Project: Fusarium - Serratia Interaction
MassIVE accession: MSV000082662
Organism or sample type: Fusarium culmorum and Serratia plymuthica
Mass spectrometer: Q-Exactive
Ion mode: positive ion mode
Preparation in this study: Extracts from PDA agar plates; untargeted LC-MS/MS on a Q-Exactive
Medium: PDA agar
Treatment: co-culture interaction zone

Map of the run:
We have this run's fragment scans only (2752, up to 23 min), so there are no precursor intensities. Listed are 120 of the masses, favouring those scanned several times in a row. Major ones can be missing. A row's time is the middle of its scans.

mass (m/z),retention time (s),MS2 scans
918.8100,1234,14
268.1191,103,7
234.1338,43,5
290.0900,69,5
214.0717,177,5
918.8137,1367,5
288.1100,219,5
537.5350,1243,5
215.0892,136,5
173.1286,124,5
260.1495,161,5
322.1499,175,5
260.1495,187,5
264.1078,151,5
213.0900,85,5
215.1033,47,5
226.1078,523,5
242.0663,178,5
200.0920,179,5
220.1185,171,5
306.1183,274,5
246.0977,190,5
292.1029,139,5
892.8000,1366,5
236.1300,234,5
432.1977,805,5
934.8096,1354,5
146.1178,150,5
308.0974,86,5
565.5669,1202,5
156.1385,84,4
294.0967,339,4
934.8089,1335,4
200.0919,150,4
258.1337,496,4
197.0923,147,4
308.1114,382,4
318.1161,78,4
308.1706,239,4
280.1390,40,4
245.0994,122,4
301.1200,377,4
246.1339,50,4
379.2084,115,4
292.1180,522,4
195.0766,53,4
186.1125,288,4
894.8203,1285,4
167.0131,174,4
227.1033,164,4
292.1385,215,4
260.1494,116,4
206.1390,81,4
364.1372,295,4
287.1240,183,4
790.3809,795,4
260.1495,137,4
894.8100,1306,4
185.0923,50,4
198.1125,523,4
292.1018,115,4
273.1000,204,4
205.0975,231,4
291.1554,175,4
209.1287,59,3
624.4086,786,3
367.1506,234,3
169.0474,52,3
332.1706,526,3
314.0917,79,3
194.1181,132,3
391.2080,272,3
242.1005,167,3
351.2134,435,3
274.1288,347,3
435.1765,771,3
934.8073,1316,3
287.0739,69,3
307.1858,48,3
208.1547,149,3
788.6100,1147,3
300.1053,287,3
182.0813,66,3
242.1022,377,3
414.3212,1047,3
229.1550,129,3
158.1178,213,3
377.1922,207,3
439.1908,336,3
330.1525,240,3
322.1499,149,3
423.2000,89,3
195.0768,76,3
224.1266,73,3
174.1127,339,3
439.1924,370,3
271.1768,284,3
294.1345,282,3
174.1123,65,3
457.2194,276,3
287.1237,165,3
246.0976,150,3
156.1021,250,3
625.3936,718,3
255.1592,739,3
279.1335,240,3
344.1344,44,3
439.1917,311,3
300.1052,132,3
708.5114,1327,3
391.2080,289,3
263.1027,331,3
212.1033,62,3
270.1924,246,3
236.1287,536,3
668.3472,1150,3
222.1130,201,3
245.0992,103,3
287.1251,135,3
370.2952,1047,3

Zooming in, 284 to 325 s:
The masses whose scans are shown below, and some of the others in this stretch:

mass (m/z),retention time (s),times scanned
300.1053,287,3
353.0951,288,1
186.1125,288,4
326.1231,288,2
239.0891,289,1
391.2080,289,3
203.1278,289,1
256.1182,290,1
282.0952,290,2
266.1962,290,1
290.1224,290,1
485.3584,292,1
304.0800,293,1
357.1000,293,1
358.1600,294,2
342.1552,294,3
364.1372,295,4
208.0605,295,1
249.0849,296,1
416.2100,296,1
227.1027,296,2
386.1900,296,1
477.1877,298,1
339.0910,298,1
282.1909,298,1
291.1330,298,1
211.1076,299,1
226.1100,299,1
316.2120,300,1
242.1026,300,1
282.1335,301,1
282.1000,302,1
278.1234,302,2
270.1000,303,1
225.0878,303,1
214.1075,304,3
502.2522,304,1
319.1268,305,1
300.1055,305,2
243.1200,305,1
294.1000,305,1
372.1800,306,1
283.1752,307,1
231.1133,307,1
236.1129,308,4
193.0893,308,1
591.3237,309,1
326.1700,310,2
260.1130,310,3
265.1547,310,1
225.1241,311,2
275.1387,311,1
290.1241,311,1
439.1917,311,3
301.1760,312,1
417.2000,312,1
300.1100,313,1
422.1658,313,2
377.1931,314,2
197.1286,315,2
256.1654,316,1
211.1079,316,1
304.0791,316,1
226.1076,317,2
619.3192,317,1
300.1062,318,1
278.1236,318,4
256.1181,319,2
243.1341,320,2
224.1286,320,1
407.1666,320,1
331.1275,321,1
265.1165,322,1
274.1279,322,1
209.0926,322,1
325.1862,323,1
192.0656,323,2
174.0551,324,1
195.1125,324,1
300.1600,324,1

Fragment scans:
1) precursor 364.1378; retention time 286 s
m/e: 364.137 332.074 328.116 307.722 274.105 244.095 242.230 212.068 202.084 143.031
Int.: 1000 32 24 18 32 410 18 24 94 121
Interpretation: C16H23NNaO7+; most likely C16H23NO7 as [M+Na]+. No structure assigned. (p = 0.94).
Annotated peaks:
- 364.137 = C16H23NNaO7+ (precursor)
- 274.105 = C13H17NNaO4+ loss of C3H6O3
- 244.095 = C12H15NNaO3+ loss of C4H8O4
- 212.068 = C11H11NNaO2+ loss of C5H12O5
- 202.084 = C10H13NNaO2+ loss of C6H10O5
- 143.031 = C4H8NaO4+

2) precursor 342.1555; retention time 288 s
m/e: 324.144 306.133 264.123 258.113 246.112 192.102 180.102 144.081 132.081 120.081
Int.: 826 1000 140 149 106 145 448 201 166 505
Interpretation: Elutes with scan 1, and together they fit one molecule, C16H23NO7, as [M+Na]+ there and [M+H]+ here. That would make the ion C16H24NO7+.
Annotated peaks:
- 324.144 = C16H22NO6+ loss of H2O
- 306.133 = C16H20NO5+ loss of 2 H2O
- 264.123 = C14H18NO4+ loss of C2H6O3
- 258.113 = C15H16NO3+
- 246.112 = C14H16NO3+
- 192.102 = C11H14NO2+ loss of C5H10O5
- 180.102 = C10H14NO2+ loss of C6H10O5
- 144.081 = C10H10N+ loss of C6H14O7
- 132.081 = C9H10N+
- 120.081 = C8H10N+

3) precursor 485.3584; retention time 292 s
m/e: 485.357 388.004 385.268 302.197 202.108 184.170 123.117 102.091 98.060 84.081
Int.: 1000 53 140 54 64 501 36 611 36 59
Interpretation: C26H49N2O6+; most likely C26H48N2O6 as [M+H]+. No structure assigned. (p = 0.98). Class: Piperidines.
Ranked candidates for C26H48N2O6 [M+H]+:
- CC1(C)CC(OC(=O)CCC(=O)OC2CC(C)(C)N(CCO)C(C)(C)C2)CC(C)(C)N1CCO: 49%
- CCON1C(C)(C)CC(OC(=O)CCC(=O)OC2CC(C)(C)N(OCC)C(C)(C)C2)CC1(C)C: 5%
- something else: 46%
Annotated peaks:
- 485.357 = C26H49N2O6+ (precursor)
- 302.197 = C15H28NO5+ loss of C11H21NO
- 202.108 = C9H16NO4+
- 184.170 = C11H22NO+
- 123.117 = C9H15+
- 102.091 = C5H12NO+
- 98.060 = C5H8NO+
- 84.081 = C5H10N+

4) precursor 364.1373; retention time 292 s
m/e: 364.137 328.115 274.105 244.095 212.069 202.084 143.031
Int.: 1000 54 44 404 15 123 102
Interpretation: C16H23NNaO7+; most likely C16H23NO7 as [M+Na]+. No structure assigned. (p = 0.95).
Annotated peaks:
- 364.137 = C16H23NNaO7+ (precursor)
- 274.105 = C13H17NNaO4+ loss of C3H6O3
- 244.095 = C12H15NNaO3+ loss of C4H8O4
- 202.084 = C10H13NNaO2+ loss of C6H10O5
- 143.031 = C4H8NaO4+

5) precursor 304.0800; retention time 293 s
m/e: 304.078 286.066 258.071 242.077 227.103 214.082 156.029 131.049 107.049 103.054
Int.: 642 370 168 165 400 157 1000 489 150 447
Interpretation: Ion formula probably C13H15NNaO6+. Another ion of the same compound would help confirm this. (p = 0.52).
Annotated peaks:
- 304.078 = C13H15NNaO6+ (precursor)
- 156.029 = C6H6NO4+ loss of C7H9NaO2
- 131.049 = C9H7O+ loss of C4H8NNaO5
- 107.049 = C7H7O+ loss of C6H8NNaO5
- 103.054 = C8H7+

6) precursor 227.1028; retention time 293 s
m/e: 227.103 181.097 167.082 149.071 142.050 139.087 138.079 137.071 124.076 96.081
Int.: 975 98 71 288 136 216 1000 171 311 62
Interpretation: Ion formula C10H15N2O4+; adduct and structure open. (p = 1.00).
Annotated peaks:
- 227.103 = C10H15N2O4+ (precursor)
- 181.097 = C9H13N2O2+ loss of CH2O2
- 167.082 = C8H11N2O2+ loss of C2H4O2
- 149.071 = C8H9N2O+ loss of C2H6O3
- 142.050 = C6H8NO3+ loss of C4H7NO
- 139.087 = C7H11N2O+ loss of C3H4O3
- 138.079 = C7H10N2O+•
- 137.071 = C7H9N2O+ loss of C3H6O3
- 124.076 = C7H10NO+ loss of C3H5NO3
- 96.081 = C6H10N+ loss of C4H5NO4

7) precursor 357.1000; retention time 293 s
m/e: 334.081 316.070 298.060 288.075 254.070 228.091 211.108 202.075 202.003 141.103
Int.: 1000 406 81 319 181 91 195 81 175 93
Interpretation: Low-mass fragments fit 141.103 C7H13N2O+.

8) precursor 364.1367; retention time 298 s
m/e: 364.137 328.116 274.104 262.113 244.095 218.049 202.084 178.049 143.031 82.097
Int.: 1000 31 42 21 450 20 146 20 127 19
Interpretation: C16H23NNaO7+; most likely C16H23NO7 as [M+Na]+. No structure assigned. (p = 0.95).
Annotated peaks:
- 364.137 = C16H23NNaO7+ (precursor)
- 244.095 = C12H15NNaO3+ loss of C4H8O4
- 202.084 = C10H13NNaO2+ loss of C6H10O5
- 143.031 = C4H8NaO4+

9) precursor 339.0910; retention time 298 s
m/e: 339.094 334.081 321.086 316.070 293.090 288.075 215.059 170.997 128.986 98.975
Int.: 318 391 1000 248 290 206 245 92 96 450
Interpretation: No annotation.

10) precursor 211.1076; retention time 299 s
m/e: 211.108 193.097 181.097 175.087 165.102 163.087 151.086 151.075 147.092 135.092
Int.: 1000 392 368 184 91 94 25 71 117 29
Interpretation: Ion formula C10H15N2O3+; adduct and structure open. (p = 1.00).
Annotated peaks:
- 211.108 = C10H15N2O3+ (precursor)
- 193.097 = C10H13N2O2+ loss of H2O
- 181.097 = C9H13N2O2+ loss of CH2O
- 175.087 = C10H11N2O+ loss of 2 H2O
- 165.102 = C9H13N2O+ loss of CH2O2
- 163.087 = C9H11N2O+ loss of CH4O2
- 151.086 = C8H11N2O+ loss of C2H4O2
- 151.075 = C9H11O2+ loss of CH4N2O
- 147.092 = C9H11N2+ loss of CH2O2 + H2O
- 135.092 = C8H11N2+ loss of C2H4O3

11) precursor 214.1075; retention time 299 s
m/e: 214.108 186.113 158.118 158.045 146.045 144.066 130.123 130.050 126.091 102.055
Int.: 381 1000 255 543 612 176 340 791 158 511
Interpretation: Ion formula C10H16NO4+; adduct and structure open. (p = 0.99).
Annotated peaks:
- 214.108 = C10H16NO4+ (precursor)
- 186.113 = C9H16NO3+ loss of CO
- 158.118 = C8H16NO2+ loss of C2O2
- 158.045 = C6H8NO4+ loss of C4H8
- 146.045 = C5H8NO4+ loss of C5H8
- 144.066 = C6H10NO3+ loss of C4H6O
- 130.123 = C7H16NO+ loss of C3O3
- 130.050 = C5H8NO3+ loss of C5H8O
- 126.091 = C7H12NO+ loss of C3H4O3
- 102.055 = C4H8NO2+ loss of C6H8O2

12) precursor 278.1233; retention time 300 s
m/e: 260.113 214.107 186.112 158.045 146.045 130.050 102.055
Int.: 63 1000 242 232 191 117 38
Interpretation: C11H20NO7+; most likely C11H19NO7 as [M+H]+. No structure assigned. (p = 1.00).
Ranked candidates for C11H19NO7 [M+H]+:
- CC(C)CC(NC(C(=O)O)C(O)CC(=O)O)C(=O)O (in silico): 13%
- CC(C)CC(NC(CC(O)C(=O)O)C(=O)O)C(=O)O (in silico): 6%
- something else: 81%
Annotated peaks:
- 260.113 = C11H18NO6+ loss of H2O
- 214.107 = C10H16NO4+ loss of CH2O2 + H2O
- 186.112 = C9H16NO3+ loss of C2H4O4
- 158.045 = C6H8NO4+ loss of C5H12O3
- 146.045 = C5H8NO4+ loss of C6H12O3
- 130.050 = C5H8NO3+ loss of C6H12O4

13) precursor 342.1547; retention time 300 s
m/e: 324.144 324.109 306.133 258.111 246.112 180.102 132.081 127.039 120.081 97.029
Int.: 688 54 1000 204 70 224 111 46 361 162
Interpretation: This mass peaks at the same time as that of scan 1, and together they fit one molecule, C16H23NO7, as [M+Na]+ there and [M+H]+ here. So this ion is probably C16H24NO7+.
Ranked candidates for C16H23NO7 [M+H]+:
- COC(=O)C(Cc1ccccc1)NCC(=O)C(O)C(O)C(O)CO: 20%
- COC(=O)C(Cc1ccccc1)NCC1(O)OC(CO)C(O)C1O (in silico): 6%
- something else: 74%
Annotated peaks:
- 324.144 = C16H22NO6+ loss of H2O
- 306.133 = C16H20NO5+ loss of 2 H2O
- 258.111 = C12H18O6+•
- 246.112 = C14H16NO3+
- 180.102 = C10H14NO2+ loss of C6H10O5
- 132.081 = C9H10N+
- 127.039 = C6H7O3+
- 120.081 = C8H10N+
- 97.029 = C5H5O2+

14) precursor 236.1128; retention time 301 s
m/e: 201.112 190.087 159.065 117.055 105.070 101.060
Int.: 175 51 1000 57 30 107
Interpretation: C9H18NO6+; most likely C9H14O6 as [M+NH4]+. No structure assigned. (p = 0.95).
Ranked candidates for C9H14O6 [M+NH4]+:
- triacetin, CC(=O)OCC(COC(C)=O)OC(C)=O: 23%
- 1,1-diacetyloxypropan-2-yl acetate, CC(=O)OC(C)C(OC(C)=O)OC(C)=O: 9%
- 6-(acetyloxymethoxy)-6-oxohexanoic acid, CC(=O)OCOC(=O)CCCCC(=O)O: 9%
- 3,3-diacetyloxypropyl acetate, CC(=O)OCCC(OC(C)=O)OC(C)=O: 5%
- something else: 54%
Annotated peaks:
- 159.065 = C7H11O4+ loss of C2H7NO2
- 117.055 = C5H9O3+ loss of C4H9NO3
- 101.060 = C5H9O2+ loss of C4H9NO4

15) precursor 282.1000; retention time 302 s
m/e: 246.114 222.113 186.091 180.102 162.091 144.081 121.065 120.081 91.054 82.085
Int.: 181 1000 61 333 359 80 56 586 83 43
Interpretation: Formula candidates: C12H17N3O3P+, score 0.75. The first would be C12H16N3O3P as [M+H]+. If C12H17N3O3P+: assigned ions: 144.081 C10H10N+, 120.081 C8H10N+, 91.054 C7H7+.

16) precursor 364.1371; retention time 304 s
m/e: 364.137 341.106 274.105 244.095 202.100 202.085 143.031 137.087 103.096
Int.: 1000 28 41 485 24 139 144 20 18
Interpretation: C16H23NNaO7+; most likely C16H23NO7 as [M+Na]+. No structure assigned. (p = 0.95).
Annotated peaks:
- 364.137 = C16H23NNaO7+ (precursor)
- 274.105 = C13H17NNaO4+ loss of C3H6O3
- 244.095 = C12H15NNaO3+ loss of C4H8O4
- 202.085 = C10H13NNaO2+ loss of C6H10O5
- 143.031 = C4H8NaO4+

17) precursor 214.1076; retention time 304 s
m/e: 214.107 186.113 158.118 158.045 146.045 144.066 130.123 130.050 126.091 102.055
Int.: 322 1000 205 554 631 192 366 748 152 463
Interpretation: Ion formula C10H16NO4+; adduct and structure open. (p = 0.99).
Annotated peaks:
- 214.107 = C10H16NO4+ (precursor)
- 186.113 = C9H16NO3+ loss of CO
- 158.118 = C8H16NO2+ loss of C2O2
- 158.045 = C6H8NO4+ loss of C4H8
- 146.045 = C5H8NO4+ loss of C5H8
- 144.066 = C6H10NO3+ loss of C4H6O
- 130.123 = C7H16NO+ loss of C3O3
- 130.050 = C5H8NO3+ loss of C5H8O
- 126.091 = C7H12NO+ loss of C3H4O3
- 102.055 = C4H8NO2+ loss of C6H8O2

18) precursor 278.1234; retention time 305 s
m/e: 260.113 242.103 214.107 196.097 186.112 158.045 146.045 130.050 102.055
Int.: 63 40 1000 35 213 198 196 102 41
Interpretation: C11H20NO7+; most likely C11H19NO7 as [M+H]+. No structure assigned. (p = 1.00). Class: Carboxylic acids and derivatives.
Ranked candidates for C11H19NO7 [M+H]+:
- CC(C)CC(NC(C(=O)O)C(O)CC(=O)O)C(=O)O (in silico): 13%
- CC(C)CC(NC(CC(O)C(=O)O)C(=O)O)C(=O)O (in silico): 6%
- something else: 81%
Annotated peaks:
- 260.113 = C11H18NO6+ loss of H2O
- 242.103 = C11H16NO5+ loss of 2 H2O
- 214.107 = C10H16NO4+ loss of CH2O2 + H2O
- 186.112 = C9H16NO3+ loss of C2H4O4
- 158.045 = C6H8NO4+ loss of C5H12O3
- 146.045 = C5H8NO4+ loss of C6H12O3
- 130.050 = C5H8NO3+ loss of C6H12O4
- 102.055 = C4H8NO2+ loss of C7H12O5

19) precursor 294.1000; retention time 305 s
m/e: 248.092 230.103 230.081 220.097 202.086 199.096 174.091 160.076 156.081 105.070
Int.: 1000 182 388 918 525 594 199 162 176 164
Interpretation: Low-mass fragments fit 156.081 C11H10N+, 105.070 C8H9+.

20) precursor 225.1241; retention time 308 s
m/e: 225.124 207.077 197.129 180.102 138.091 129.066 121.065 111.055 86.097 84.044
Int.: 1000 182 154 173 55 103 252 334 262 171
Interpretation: Ion formula probably C11H17N2O3+. This scan alone may not settle the call. (p = 0.86).
Annotated peaks:
- 225.124 = C11H17N2O3+ (precursor)
- 197.129 = C10H17N2O2+ loss of CO
- 180.102 = C10H14NO2+ loss of CH3NO
- 138.091 = C8H12NO+ loss of C3H5NO2
- 129.066 = C5H9N2O2+ loss of C6H8O
- 121.065 = C8H9O+ loss of C3H8N2O2
- 111.055 = C5H7N2O+ loss of C6H10O2
- 86.097 = C5H12N+ loss of C6H5NO3
- 84.044 = C4H6NO+ loss of C7H11NO2

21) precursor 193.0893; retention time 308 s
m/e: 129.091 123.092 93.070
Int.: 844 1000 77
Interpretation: Low-mass fragments fit 129.091 C7H13O2+.

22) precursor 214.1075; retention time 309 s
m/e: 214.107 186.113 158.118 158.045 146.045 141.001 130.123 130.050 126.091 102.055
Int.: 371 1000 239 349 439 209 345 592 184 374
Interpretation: Ion formula C10H16NO4+; adduct and structure open. (p = 0.99).
Annotated peaks:
- 214.107 = C10H16NO4+ (precursor)
- 186.113 = C9H16NO3+ loss of CO
- 158.118 = C8H16NO2+ loss of C2O2
- 158.045 = C6H8NO4+ loss of C4H8
- 146.045 = C5H8NO4+ loss of C5H8
- 130.123 = C7H16NO+ loss of C3O3
- 130.050 = C5H8NO3+ loss of C5H8O
- 126.091 = C7H12NO+ loss of C3H4O3
- 102.055 = C4H8NO2+ loss of C6H8O2

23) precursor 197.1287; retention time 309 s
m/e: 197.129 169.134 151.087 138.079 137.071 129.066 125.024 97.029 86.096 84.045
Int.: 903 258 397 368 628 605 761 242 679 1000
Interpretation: Ion formula C10H17N2O2+; adduct and structure open. (p = 0.94).
Annotated peaks:
- 197.129 = C10H17N2O2+ (precursor)
- 169.134 = C9H17N2O+ loss of CO
- 151.087 = C8H11N2O+ loss of C2H6O
- 138.079 = C7H10N2O+•
- 137.071 = C7H9N2O+ loss of C3H8O
- 129.066 = C5H9N2O2+ loss of C5H8
- 97.029 = C5H5O2+ loss of C5H12N2
- 86.096 = C5H12N+ loss of C5H5NO2
- 84.045 = C4H6NO+ loss of C6H11NO

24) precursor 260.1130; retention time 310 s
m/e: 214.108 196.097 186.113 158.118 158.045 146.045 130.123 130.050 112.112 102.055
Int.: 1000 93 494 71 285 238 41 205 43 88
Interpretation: Ion formula C11H18NO6+; adduct and structure open. (p = 1.00).
Annotated peaks:
- 214.108 = C10H16NO4+ loss of CH2O2
- 196.097 = C10H14NO3+ loss of CH2O2 + H2O
- 186.113 = C9H16NO3+ loss of C2H2O3
- 158.118 = C8H16NO2+ loss of C3H2O4
- 158.045 = C6H8NO4+ loss of C5H10O2
- 146.045 = C5H8NO4+ loss of C6H10O2
- 130.123 = C7H16NO+ loss of C4H2O5
- 130.050 = C5H8NO3+ loss of C6H10O3
- 112.112 = C7H14N+ loss of C4H4O6
- 102.055 = C4H8NO2+ loss of C7H10O4

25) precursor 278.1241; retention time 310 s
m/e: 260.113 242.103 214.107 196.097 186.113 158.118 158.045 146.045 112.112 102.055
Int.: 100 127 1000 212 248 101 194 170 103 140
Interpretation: C11H20NO7+; most likely C11H19NO7 as [M+H]+. No structure assigned. (p = 1.00). Class: Carboxylic acids and derivatives.
Ranked candidates for C11H19NO7 [M+H]+:
- CC(C)CC(NC(C(=O)O)C(O)CC(=O)O)C(=O)O (in silico): 13%
- CC(C)CC(NC(CC(O)C(=O)O)C(=O)O)C(=O)O (in silico): 6%
- something else: 81%
Annotated peaks:
- 260.113 = C11H18NO6+ loss of H2O
- 242.103 = C11H16NO5+ loss of 2 H2O
- 214.107 = C10H16NO4+ loss of CH2O2 + H2O
- 196.097 = C10H14NO3+
- 186.113 = C9H16NO3+ loss of C2H4O4
- 158.118 = C8H16NO2+ loss of C3H4O5
- 158.045 = C6H8NO4+ loss of C5H12O3
- 146.045 = C5H8NO4+ loss of C6H12O3
- 112.112 = C7H14N+ loss of C4H6O7
- 102.055 = C4H8NO2+ loss of C7H12O5

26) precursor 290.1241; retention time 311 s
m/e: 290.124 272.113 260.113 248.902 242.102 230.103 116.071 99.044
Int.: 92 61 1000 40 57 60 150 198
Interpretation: Ion formula probably C12H20NO7+. (p = 0.51).
Annotated peaks:
- 290.124 = C12H20NO7+ (precursor)
- 272.113 = C12H18NO6+ loss of H2O
- 260.113 = C11H18NO6+ loss of CH2O
- 242.102 = C11H16NO5+ loss of CH4O2
- 230.103 = C10H16NO5+ loss of C2H4O2
- 116.071 = C5H10NO2+ loss of C7H10O5
- 99.044 = C5H7O2+ loss of C7H13NO5

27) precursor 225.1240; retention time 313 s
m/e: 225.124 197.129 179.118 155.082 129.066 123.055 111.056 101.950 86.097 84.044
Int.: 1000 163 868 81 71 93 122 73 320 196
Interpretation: Ion formula C11H17N2O3+; adduct and structure open. (p = 1.00). Class: Carboxylic acids and derivatives.
Annotated peaks:
- 225.124 = C11H17N2O3+ (precursor)
- 197.129 = C10H17N2O2+ loss of CO
- 179.118 = C10H15N2O+ loss of CH2O2
- 155.082 = C7H11N2O2+ loss of C4H6O
- 129.066 = C5H9N2O2+ loss of C6H8O
- 123.055 = C6H7N2O+ loss of C5H10O2
- 111.056 = C5H7N2O+ loss of C6H10O2
- 86.097 = C5H12N+ loss of C6H5NO3
- 84.044 = C4H6NO+ loss of C7H11NO2

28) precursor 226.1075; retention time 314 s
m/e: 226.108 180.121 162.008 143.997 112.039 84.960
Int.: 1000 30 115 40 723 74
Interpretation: Ion formula C11H16NO4+; adduct and structure open. Another ion of the same compound would help confirm this. (p = 0.97).
Annotated peaks:
- 226.108 = C11H16NO4+ (precursor)
- 112.039 = C5H6NO2+ loss of C6H10O2

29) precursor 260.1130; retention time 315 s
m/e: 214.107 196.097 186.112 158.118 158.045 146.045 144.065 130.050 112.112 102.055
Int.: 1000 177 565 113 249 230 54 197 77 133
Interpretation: Ion formula C11H18NO6+; adduct and structure open. (p = 1.00).
Annotated peaks:
- 214.107 = C10H16NO4+ loss of CH2O2
- 196.097 = C10H14NO3+ loss of CH2O2 + H2O
- 186.112 = C9H16NO3+ loss of C2H2O3
- 158.118 = C8H16NO2+ loss of C3H2O4
- 158.045 = C6H8NO4+ loss of C5H10O2
- 146.045 = C5H8NO4+ loss of C6H10O2
- 144.065 = C6H10NO3+ loss of C5H8O3
- 130.050 = C5H8NO3+ loss of C6H10O3
- 112.112 = C7H14N+ loss of C4H4O6
- 102.055 = C4H8NO2+ loss of C7H10O4

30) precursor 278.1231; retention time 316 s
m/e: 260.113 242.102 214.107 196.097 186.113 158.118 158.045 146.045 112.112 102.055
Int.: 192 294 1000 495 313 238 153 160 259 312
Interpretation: C11H20NO7+; most likely C11H19NO7 as [M+H]+. No structure assigned. (p = 0.97). Class: Carboxylic acids and derivatives.
Ranked candidates for C11H19NO7 [M+H]+:
- CC(C)CC(NC(C(=O)O)C(O)CC(=O)O)C(=O)O (in silico): 13%
- CC(C)CC(NC(CC(O)C(=O)O)C(=O)O)C(=O)O (in silico): 6%
- something else: 81%
Annotated peaks:
- 260.113 = C11H18NO6+ loss of H2O
- 242.102 = C11H16NO5+ loss of 2 H2O
- 214.107 = C10H16NO4+ loss of CH2O2 + H2O
- 196.097 = C10H14NO3+
- 186.113 = C9H16NO3+ loss of C2H4O4
- 158.118 = C8H16NO2+ loss of C3H4O5
- 158.045 = C6H8NO4+ loss of C5H12O3
- 146.045 = C5H8NO4+ loss of C6H12O3
- 112.112 = C7H14N+ loss of C4H6O7
- 102.055 = C4H8NO2+ loss of C7H12O5

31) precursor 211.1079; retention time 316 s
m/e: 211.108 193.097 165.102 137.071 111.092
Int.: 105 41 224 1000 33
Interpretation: Ion formula C10H15N2O3+; adduct and structure open. (p = 1.00).
Annotated peaks:
- 211.108 = C10H15N2O3+ (precursor)
- 193.097 = C10H13N2O2+ loss of H2O
- 165.102 = C9H13N2O+ loss of CH2O2
- 137.071 = C7H9N2O+ loss of C3H6O2

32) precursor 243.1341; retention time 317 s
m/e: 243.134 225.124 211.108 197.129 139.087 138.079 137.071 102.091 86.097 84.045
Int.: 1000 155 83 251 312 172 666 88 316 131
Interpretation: C11H19N2O4+; most likely C11H18N2O4 as [M+H]+. No structure assigned. (p = 0.85).
Annotated peaks:
- 243.134 = C11H19N2O4+ (precursor)
- 225.124 = C11H17N2O3+ loss of H2O
- 211.108 = C10H15N2O3+ loss of CH4O
- 197.129 = C10H17N2O2+ loss of CH2O2
- 139.087 = C7H11N2O+ loss of C4H8O3
- 138.079 = C7H10N2O+•
- 137.071 = C7H9N2O+ loss of C4H10O3
- 102.091 = C5H12NO+ loss of C6H7NO3
- 86.097 = C5H12N+ loss of C6H7NO4
- 84.045 = C4H6NO+ loss of C7H13NO3

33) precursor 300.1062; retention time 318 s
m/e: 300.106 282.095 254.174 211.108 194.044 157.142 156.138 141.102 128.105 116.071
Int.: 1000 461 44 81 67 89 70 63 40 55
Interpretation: C11H19NNaO7+; most likely C11H19NO7 as [M+Na]+. No structure assigned. Another ion of the same compound would help confirm this. (p = 0.91).
Annotated peaks:
- 300.106 = C11H19NNaO7+ (precursor)
- 282.095 = C11H17NNaO6+ loss of H2O
- 194.044 = C9H8NO4+
- 116.071 = C5H10NO2+ loss of C6H9NaO5

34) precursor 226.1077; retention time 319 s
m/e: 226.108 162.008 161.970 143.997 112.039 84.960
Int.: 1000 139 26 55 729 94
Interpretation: Ion formula C11H16NO4+; adduct and structure open. Another ion of the same compound would help confirm this. (p = 0.93).
Annotated peaks:
- 226.108 = C11H16NO4+ (precursor)
- 112.039 = C5H6NO2+ loss of C6H10O2

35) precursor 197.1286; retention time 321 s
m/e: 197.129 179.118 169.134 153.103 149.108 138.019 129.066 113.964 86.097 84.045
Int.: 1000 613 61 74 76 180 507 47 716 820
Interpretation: Ion formula C10H17N2O2+; adduct and structure open. (p = 0.93). Class: Carboxylic acids and derivatives. Possibly formed in the source.
Annotated peaks:
- 197.129 = C10H17N2O2+ (precursor)
- 179.118 = C10H15N2O+ loss of H2O
- 169.134 = C9H17N2O+ loss of CO
- 153.103 = C8H13N2O+ loss of C2H4O
- 149.108 = C9H13N2+ loss of CH4O2
- 129.066 = C5H9N2O2+ loss of C5H8
- 86.097 = C5H12N+ loss of C5H5NO2
- 84.045 = C4H6NO+ loss of C6H11NO

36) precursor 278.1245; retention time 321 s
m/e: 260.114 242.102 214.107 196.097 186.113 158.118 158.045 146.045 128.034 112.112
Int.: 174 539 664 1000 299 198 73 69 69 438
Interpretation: C11H20NO7+; most likely C11H19NO7 as [M+H]+. No structure assigned. (p = 0.98). Class: Carboxylic acids and derivatives.
Annotated peaks:
- 260.114 = C11H18NO6+ loss of H2O
- 242.102 = C11H16NO5+ loss of 2 H2O
- 214.107 = C10H16NO4+ loss of CH2O2 + H2O
- 196.097 = C10H14NO3+
- 186.113 = C9H16NO3+ loss of C2H4O4
- 158.118 = C8H16NO2+ loss of C3H4O5
- 158.045 = C6H8NO4+ loss of C5H12O3
- 146.045 = C5H8NO4+ loss of C6H12O3
- 128.034 = C5H6NO3+ loss of C6H14O4
- 112.112 = C7H14N+ loss of C4H6O7

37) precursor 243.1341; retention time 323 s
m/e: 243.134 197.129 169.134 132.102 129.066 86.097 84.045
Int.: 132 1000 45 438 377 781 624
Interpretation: C11H19N2O4+; most likely C11H18N2O4 as [M+H]+. No structure assigned. (p = 0.84).
Ranked candidates for C11H18N2O4 [M+H]+:
- 3-(5-butan-2-yl-3,6-dioxopiperazin-2-yl)propanoic acid, CCC(C)C1NC(=O)C(CCC(=O)O)NC1=O: 7%
- PyroglutamylIsoleucine, CCC(C)C(NC(=O)C1CCC(=O)N1)C(=O)O: 6%
- Pyroglutamylleucine, CC(C)CC(NC(=O)C1CCC(=O)N1)C(=O)O: 5%
- something else: 82%
Annotated peaks:
- 243.134 = C11H19N2O4+ (precursor)
- 197.129 = C10H17N2O2+ loss of CH2O2
- 169.134 = C9H17N2O+ loss of C2H2O3
- 132.102 = C6H14NO2+ loss of C5H5NO2
- 129.066 = C5H9N2O2+ loss of C6H10O2
- 86.097 = C5H12N+ loss of C6H7NO4
- 84.045 = C4H6NO+ loss of C7H13NO3

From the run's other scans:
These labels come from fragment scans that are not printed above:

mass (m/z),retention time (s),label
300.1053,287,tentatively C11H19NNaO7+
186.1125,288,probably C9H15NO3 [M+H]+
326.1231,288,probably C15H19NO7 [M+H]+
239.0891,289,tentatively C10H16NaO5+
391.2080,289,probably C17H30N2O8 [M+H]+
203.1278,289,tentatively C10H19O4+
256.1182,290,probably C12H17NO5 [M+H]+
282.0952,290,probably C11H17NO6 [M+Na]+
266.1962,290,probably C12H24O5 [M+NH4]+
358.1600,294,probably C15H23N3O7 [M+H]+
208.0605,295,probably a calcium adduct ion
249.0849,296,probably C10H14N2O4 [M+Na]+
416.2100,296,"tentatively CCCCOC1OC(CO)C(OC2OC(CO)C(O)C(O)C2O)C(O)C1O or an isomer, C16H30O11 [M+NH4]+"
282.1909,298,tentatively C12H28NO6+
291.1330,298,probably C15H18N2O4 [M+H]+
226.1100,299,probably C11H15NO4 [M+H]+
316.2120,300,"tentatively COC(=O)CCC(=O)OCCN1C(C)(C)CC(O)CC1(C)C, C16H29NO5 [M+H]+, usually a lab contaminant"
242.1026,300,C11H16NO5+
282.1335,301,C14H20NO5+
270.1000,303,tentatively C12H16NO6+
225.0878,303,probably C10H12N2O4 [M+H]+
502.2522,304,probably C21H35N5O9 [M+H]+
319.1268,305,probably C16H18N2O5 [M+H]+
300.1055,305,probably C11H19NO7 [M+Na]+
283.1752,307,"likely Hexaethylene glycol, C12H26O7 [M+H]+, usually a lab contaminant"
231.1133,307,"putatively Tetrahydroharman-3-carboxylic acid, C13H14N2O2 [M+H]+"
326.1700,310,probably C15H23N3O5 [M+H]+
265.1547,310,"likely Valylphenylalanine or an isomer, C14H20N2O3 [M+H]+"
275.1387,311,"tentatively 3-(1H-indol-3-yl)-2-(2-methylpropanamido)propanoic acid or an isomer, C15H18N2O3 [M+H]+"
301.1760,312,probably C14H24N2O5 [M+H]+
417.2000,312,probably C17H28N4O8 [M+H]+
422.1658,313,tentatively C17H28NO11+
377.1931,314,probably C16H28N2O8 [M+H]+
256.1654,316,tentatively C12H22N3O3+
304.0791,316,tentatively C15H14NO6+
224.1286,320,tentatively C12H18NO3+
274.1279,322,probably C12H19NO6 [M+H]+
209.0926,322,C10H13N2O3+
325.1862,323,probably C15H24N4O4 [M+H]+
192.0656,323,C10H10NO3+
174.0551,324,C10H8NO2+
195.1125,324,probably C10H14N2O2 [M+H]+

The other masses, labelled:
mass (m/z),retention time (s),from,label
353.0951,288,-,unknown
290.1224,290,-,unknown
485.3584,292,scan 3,probably C26H48N2O6 [M+H]+
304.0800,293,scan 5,tentatively C13H15NNaO6+
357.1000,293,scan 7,unknown
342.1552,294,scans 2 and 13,probably C16H23NO7 [M+H]+
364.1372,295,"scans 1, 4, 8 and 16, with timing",probably [M+Na]+ of the molecule that gives 342.1552 (C16H23NO7)
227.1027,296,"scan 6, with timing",probably [M+H]+ of the molecule that gives 249.0849 (C10H14N2O4)
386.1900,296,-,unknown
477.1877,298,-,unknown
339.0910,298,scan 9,unknown
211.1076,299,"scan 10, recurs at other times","C10H15N2O3+ (perhaps background, or a peak's tail)"
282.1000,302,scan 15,unknown
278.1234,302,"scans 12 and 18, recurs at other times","probably C11H19NO7 [M+H]+ (perhaps background, or a peak's tail)"
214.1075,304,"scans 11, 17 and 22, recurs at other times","C10H16NO4+ (perhaps background, or a peak's tail)"
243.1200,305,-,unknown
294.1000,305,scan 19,unknown
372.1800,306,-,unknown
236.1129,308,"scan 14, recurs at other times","probably C9H14O6 [M+NH4]+ (perhaps background, or a peak's tail)"
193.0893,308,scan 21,unknown
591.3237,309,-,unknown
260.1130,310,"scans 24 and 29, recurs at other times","C11H18NO6+ (perhaps background, or a peak's tail)"
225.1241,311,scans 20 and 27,tentatively C11H17N2O3+
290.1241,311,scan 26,tentatively C12H20NO7+
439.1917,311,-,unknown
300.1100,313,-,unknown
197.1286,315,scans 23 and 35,C10H17N2O2+
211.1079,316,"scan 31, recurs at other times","C10H15N2O3+ (perhaps background, or a peak's tail)"
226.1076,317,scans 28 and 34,probably C11H16NO4+
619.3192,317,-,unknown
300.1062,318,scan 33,probably C11H19NO7 [M+Na]+
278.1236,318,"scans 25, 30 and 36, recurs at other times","probably C11H19NO7 [M+H]+ (perhaps background, or a peak's tail)"
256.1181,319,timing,probably [M+H-H2O]+ of the molecule that gives 274.1279 (C12H19NO6)
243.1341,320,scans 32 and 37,probably C11H18N2O4 [M+H]+
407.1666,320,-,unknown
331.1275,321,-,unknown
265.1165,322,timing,probably [M+Na]+ of the molecule that gives 243.1341 (C11H18N2O4)
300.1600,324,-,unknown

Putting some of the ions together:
- At 294 s, 2 masses probably come from one molecule, C16H23NO7: 342.1552 [M+H]+ and 364.1372 [M+Na]+.
- At 296 s, 2 masses probably come from one molecule, C10H14N2O4: 249.0849 [M+Na]+ and 227.1027 [M+H]+.
- At 320 s, 2 masses probably come from one molecule, C11H18N2O4: 243.1341 [M+H]+ and 265.1165 [M+Na]+.
- At 322 s, 2 masses probably come from one molecule, C12H19NO6: 274.1279 [M+H]+ and 256.1181 [M+H-H2O]+.